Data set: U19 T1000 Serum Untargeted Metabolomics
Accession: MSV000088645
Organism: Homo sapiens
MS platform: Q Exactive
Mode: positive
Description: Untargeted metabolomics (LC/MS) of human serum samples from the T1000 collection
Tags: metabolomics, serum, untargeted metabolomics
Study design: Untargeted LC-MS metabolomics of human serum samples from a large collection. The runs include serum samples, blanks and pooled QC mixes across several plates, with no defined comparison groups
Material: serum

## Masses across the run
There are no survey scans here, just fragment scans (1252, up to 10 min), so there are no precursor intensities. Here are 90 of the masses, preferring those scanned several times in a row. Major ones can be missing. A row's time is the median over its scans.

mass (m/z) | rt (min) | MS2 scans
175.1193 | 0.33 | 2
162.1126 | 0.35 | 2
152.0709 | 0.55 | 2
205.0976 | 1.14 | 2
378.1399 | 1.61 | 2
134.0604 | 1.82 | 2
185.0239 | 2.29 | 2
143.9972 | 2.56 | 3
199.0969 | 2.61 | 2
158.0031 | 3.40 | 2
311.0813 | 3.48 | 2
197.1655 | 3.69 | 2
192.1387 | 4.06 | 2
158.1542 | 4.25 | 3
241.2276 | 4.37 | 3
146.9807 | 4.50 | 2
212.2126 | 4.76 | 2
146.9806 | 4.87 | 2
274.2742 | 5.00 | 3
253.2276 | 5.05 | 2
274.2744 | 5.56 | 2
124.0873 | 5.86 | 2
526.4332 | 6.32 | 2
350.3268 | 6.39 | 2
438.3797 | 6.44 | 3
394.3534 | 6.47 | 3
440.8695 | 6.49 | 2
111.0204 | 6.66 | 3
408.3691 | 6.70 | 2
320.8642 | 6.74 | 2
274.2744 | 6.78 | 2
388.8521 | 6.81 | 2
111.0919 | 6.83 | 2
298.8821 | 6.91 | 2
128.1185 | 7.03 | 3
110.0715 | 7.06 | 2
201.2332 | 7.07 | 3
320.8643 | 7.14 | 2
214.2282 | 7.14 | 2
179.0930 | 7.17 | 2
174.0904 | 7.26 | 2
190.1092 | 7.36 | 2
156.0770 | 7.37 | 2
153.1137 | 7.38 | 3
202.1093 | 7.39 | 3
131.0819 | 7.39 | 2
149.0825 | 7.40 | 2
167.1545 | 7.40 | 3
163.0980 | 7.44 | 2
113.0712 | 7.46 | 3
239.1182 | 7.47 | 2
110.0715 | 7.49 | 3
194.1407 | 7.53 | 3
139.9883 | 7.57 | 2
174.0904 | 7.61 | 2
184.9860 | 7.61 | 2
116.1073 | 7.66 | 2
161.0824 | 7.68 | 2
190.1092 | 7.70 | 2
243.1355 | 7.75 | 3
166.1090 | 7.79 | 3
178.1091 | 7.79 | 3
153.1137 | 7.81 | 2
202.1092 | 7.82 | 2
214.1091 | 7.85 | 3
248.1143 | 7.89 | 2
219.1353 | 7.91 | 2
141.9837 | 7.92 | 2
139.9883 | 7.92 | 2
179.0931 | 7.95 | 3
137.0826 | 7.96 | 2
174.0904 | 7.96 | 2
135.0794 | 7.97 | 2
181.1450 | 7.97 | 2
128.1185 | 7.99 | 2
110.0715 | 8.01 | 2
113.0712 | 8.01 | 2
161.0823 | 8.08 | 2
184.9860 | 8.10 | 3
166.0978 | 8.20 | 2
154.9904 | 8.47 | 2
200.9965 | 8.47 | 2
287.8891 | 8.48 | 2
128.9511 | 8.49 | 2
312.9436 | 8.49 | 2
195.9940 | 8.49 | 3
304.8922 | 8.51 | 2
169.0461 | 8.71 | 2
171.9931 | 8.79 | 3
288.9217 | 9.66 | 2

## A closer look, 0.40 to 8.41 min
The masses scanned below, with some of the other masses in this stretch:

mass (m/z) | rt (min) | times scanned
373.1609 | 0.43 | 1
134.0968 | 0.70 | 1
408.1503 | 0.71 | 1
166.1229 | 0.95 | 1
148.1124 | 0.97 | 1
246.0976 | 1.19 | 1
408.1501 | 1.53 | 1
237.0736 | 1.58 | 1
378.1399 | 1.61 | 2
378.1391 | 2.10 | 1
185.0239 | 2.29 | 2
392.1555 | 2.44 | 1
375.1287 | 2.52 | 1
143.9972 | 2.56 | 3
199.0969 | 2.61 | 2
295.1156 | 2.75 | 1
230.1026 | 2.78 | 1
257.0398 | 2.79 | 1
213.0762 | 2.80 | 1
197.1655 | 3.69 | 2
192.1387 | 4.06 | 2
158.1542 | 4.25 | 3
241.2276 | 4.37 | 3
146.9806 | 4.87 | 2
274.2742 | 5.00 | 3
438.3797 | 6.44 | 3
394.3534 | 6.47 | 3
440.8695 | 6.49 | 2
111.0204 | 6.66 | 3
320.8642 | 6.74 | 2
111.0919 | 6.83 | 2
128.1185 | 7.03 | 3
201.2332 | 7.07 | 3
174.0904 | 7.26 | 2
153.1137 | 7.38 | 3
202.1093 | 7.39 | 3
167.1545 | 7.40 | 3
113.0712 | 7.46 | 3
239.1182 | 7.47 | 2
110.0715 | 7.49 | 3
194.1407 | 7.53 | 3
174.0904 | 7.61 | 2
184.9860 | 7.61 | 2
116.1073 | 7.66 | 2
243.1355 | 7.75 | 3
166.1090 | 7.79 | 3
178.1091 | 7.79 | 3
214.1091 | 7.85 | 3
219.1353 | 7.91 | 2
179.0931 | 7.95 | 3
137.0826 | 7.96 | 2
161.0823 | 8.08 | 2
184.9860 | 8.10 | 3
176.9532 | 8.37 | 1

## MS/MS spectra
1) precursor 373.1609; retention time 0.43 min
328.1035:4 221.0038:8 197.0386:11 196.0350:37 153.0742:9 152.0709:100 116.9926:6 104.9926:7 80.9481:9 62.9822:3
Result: Likely formula C16H21NO8 ([M+NH4]+, ion C16H25N2O8+). (p = 0.91).
Annotated peaks: 116.9926 = C2HN2O4+; 152.0709 = C8H10NO2+; 221.0038 = C5H5N2O8+
Candidates for C16H21NO8 [M+NH4]+, with the chance of each: CCOC(=O)C1OC(Oc2ccc(NC(C)=O)cc2)C(O)C(O)C1O (in silico): 0.15; CC(=O)Nc1ccc(OC2OC(COC(C)=O)C(O)C(O)C2O)cc1: 0.07; other: 0.78

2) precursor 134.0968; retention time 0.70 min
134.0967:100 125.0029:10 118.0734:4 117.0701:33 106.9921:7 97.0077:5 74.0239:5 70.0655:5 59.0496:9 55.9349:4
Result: Best ion formula, uncertain: C9H12N+.

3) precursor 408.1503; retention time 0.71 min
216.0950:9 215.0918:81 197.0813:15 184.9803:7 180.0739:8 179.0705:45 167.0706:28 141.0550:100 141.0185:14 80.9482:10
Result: Likely formula C16H22O11 ([M+NH4]+, ion C16H26NO11+). (p = 0.97).
Annotated peaks: 141.0185 = C6H5O4+; 141.0550 = C7H9O3+; 167.0706 = C9H11O3+; 179.0705 = C10H11O3+; 197.0813 = C10H13O4+; 215.0918 = C10H15O5+

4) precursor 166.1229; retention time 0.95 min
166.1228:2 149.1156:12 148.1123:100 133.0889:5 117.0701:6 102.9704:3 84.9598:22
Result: The ion is C10H16NO+. (p = 1.00).
Annotated peaks: 117.0701 = C9H9+; 148.1123 = C10H14N+; 166.1228 = precursor

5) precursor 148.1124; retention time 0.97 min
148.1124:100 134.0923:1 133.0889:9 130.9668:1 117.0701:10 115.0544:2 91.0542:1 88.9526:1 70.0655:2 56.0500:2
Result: The ion is C10H14N+. (p = 1.00).
Annotated peaks: 56.0500 = C3H6N+; 70.0655 = C4H8N+; 91.0542 = C7H7+; 117.0701 = C9H9+; 133.0889 = C9H11N+•; 148.1124 = precursor

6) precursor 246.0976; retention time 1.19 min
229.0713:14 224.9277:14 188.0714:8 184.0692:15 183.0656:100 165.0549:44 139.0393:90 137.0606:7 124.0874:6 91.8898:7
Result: Likely formula C10H12O6 ([M+NH4]+, ion C10H16NO6+). (p = 0.98).
Annotated peaks: 137.0606 = C8H9O2+; 139.0393 = C7H7O3+; 165.0549 = C9H9O3+; 183.0656 = C9H11O4+; 229.0713 = C10H13O6+

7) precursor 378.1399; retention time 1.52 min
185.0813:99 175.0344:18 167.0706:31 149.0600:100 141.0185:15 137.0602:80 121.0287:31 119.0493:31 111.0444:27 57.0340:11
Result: Likely formula C15H20O10 ([M+NH4]+, ion C15H24NO10+). (p = 0.98).
Annotated peaks: 57.0340 = C3H5O+; 111.0444 = C6H7O2+; 119.0493 = C8H7O+; 121.0287 = C7H5O2+; 137.0602 = C8H9O2+; 141.0185 = C6H5O4+; 149.0600 = C9H9O2+; 167.0706 = C9H11O3+; 185.0813 = C9H13O4+
Candidates for C15H20O10 [M+NH4]+, with the chance of each: O=C(O)C1OC(Oc2ccccc2OCC(O)CO)C(O)C(O)C1O (in silico): 0.15; other: 0.85

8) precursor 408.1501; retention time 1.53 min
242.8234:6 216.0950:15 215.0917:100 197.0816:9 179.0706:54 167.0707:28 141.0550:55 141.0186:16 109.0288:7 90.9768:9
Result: Likely formula C16H22O11 ([M+NH4]+, ion C16H26NO11+). (p = 0.99).
Annotated peaks: 109.0288 = C6H5O2+; 141.0186 = C6H5O4+; 141.0550 = C7H9O3+; 167.0707 = C9H11O3+; 179.0706 = C10H11O3+; 197.0816 = C10H13O4+; 215.0917 = C10H15O5+

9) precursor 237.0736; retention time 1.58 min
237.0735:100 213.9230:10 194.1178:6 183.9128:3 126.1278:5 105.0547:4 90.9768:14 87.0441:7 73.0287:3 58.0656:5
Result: By mass alone: 105.0547 C4H9O3+, 87.0441 C4H7O2+, 73.0287 C3H5O2+, 58.0656 C3H8N+. No formula scored well. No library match.

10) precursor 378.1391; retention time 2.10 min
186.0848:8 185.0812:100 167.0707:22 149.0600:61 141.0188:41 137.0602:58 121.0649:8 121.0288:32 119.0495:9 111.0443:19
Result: Likely formula C15H20O10 ([M+NH4]+, ion C15H24NO10+). (p = 0.98). Class: Organooxygen compounds.
Annotated peaks: 111.0443 = C6H7O2+; 119.0495 = C8H7O+; 121.0288 = C7H5O2+; 121.0649 = C8H9O+; 137.0602 = C8H9O2+; 141.0188 = C6H5O4+; 149.0600 = C9H9O2+; 167.0707 = C9H11O3+; 185.0812 = C9H13O4+
Candidates for C15H20O10 [M+NH4]+, with the chance of each: O=C(O)C1OC(Oc2ccccc2OCC(O)CO)C(O)C(O)C1O (in silico): 0.15; other: 0.85

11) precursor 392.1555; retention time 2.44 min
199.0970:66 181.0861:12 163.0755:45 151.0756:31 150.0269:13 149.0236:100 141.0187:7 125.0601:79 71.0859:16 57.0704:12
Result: Likely formula C16H22O10 ([M+NH4]+, ion C16H26NO10+). (p = 1.00).
Annotated peaks: 57.0704 = C4H9+; 71.0859 = C5H11+; 125.0601 = C7H9O2+; 141.0187 = C6H5O4+; 149.0236 = C8H5O3+; 151.0756 = C9H11O2+; 163.0755 = C10H11O2+; 181.0861 = C10H13O3+; 199.0970 = C10H15O4+

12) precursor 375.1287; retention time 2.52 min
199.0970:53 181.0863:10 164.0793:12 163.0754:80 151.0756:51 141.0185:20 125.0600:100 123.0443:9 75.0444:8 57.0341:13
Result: Appears at about the same time as scan 11, and together they fit one molecule, C16H22O10, as [M+NH4]+ there and [M+H]+ here. So this ion is probably C16H23O10+.
Annotated peaks: 57.0341 = C3H5O+; 75.0444 = C3H7O2+; 123.0443 = C7H7O2+; 125.0600 = C7H9O2+; 141.0185 = C6H5O4+; 151.0756 = C9H11O2+; 163.0754 = C10H11O2+; 181.0863 = C10H13O3+; 199.0970 = C10H15O4+
Candidates for C16H22O10 [M+H]+, with the chance of each: COc1ccccc1OCC(O)COC1OC(C(=O)O)C(O)C(O)C1O (in silico): 0.07; COc1ccccc1OCC(CO)OC1OC(C(=O)O)C(O)C(O)C1O (in silico): 0.05; other: 0.88

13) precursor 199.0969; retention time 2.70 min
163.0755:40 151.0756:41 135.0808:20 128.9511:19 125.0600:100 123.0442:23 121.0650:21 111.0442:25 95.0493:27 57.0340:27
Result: C10H14O4, [M+H]+: Guaifenesin or an isomer (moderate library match). COc1ccccc1OCC(O)CO.
Annotated peaks: 57.0340 = C3H5O+; 95.0493 = C6H7O+; 111.0442 = C6H7O2+; 121.0650 = C8H9O+; 123.0442 = C7H7O2+; 125.0600 = C7H9O2+; 135.0808 = C9H11O+; 151.0756 = C9H11O2+; 163.0755 = C10H11O2+

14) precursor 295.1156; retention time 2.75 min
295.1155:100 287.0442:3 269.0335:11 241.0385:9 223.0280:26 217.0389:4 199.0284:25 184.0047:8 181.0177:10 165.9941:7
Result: No formula scored well. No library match.

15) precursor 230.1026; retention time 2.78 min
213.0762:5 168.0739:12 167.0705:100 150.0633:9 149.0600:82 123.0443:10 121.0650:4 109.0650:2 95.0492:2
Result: Likely formula C10H12O5 ([M+NH4]+, ion C10H16NO5+). (p = 0.98).
Annotated peaks: 121.0650 = C8H9O+; 123.0443 = C7H7O2+; 149.0600 = C9H9O2+; 167.0705 = C9H11O3+; 213.0762 = C10H13O5+

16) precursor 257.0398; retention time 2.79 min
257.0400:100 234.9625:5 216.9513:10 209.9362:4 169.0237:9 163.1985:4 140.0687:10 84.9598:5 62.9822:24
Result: Comes out with scan 15, and together they fit one molecule, C10H12O5, as [M+NH4]+ there and [M+2Na-H]+ here. Without that clue: Likely inorganic or metal-containing ion. (p = 0.65)

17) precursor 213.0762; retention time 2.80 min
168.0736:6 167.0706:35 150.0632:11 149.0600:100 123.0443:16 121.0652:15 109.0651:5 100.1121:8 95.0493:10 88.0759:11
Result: Elutes with scan 15, and the two masses fit one molecule, C10H12O5, as [M+NH4]+ there and [M+H]+ here. That would make the ion C10H13O5+.
Annotated peaks: 95.0493 = C6H7O+; 109.0651 = C7H9O+; 121.0652 = C8H9O+; 123.0443 = C7H7O2+; 149.0600 = C9H9O2+; 167.0706 = C9H11O3+

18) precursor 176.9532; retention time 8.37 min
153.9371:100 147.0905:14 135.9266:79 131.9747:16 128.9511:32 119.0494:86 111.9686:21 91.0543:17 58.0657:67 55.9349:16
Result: Likely inorganic or metal-containing ion. (p = 0.80)

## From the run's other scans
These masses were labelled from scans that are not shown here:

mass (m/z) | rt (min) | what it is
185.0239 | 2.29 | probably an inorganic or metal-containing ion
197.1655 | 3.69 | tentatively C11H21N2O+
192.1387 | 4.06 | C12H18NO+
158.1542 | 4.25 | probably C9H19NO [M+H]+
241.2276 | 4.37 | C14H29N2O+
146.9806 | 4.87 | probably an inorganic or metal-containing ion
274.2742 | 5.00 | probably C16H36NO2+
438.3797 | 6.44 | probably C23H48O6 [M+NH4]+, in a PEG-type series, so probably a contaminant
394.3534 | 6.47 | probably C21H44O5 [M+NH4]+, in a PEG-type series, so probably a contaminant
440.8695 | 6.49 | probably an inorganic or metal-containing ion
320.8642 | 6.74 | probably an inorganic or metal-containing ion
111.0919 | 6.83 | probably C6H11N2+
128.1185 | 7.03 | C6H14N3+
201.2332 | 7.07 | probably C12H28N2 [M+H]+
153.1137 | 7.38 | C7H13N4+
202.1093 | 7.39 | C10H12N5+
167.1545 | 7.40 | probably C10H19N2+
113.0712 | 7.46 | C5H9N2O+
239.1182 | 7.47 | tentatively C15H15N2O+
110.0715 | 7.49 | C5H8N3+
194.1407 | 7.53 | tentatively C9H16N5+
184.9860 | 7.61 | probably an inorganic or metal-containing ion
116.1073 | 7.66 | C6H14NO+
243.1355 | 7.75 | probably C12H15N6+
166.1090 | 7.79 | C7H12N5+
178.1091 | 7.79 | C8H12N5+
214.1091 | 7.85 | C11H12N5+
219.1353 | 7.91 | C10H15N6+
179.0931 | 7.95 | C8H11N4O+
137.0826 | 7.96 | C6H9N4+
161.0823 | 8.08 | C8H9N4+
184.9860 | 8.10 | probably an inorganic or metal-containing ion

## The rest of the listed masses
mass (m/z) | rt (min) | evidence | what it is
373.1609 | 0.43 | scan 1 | probably C16H21NO8 [M+NH4]+
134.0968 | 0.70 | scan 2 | tentatively C9H12N+
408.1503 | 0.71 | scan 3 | probably C16H22O11 [M+NH4]+
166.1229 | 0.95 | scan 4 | C10H16NO+
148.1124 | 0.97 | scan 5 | C10H14N+
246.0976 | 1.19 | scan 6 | probably C10H12O6 [M+NH4]+
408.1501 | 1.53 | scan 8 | probably C16H22O11 [M+NH4]+
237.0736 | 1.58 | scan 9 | unknown
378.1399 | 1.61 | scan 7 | probably C15H20O10 [M+NH4]+
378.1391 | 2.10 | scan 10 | probably C15H20O10 [M+NH4]+
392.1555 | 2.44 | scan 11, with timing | probably [M+NH4]+ of the molecule that gives 375.1287 (C16H22O10)
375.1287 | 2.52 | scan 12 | probably C16H22O10 [M+H]+
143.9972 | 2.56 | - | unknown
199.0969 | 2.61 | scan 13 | tentatively Guaifenesin or an isomer, C10H14O4 [M+H]+
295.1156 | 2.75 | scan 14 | unknown
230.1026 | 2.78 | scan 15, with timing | probably [M+NH4]+ of the molecule that gives 213.0762 (C10H12O5)
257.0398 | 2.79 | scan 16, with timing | probably [M+2Na-H]+ of the molecule that gives 213.0762 (C10H12O5)
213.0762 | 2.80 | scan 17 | probably C10H12O5 [M+H]+
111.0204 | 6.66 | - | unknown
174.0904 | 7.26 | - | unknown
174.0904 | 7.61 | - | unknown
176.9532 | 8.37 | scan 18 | probably an inorganic or metal-containing ion

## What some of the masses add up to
- At 2.52 min, 2 masses probably come from one molecule, C16H22O10: 375.1287 [M+H]+ and 392.1555 [M+NH4]+.
- At 2.80 min, 3 masses probably come from one molecule, C10H12O5: 213.0762 [M+H]+, 230.1026 [M+NH4]+ and 257.0398 [M+2Na-H]+.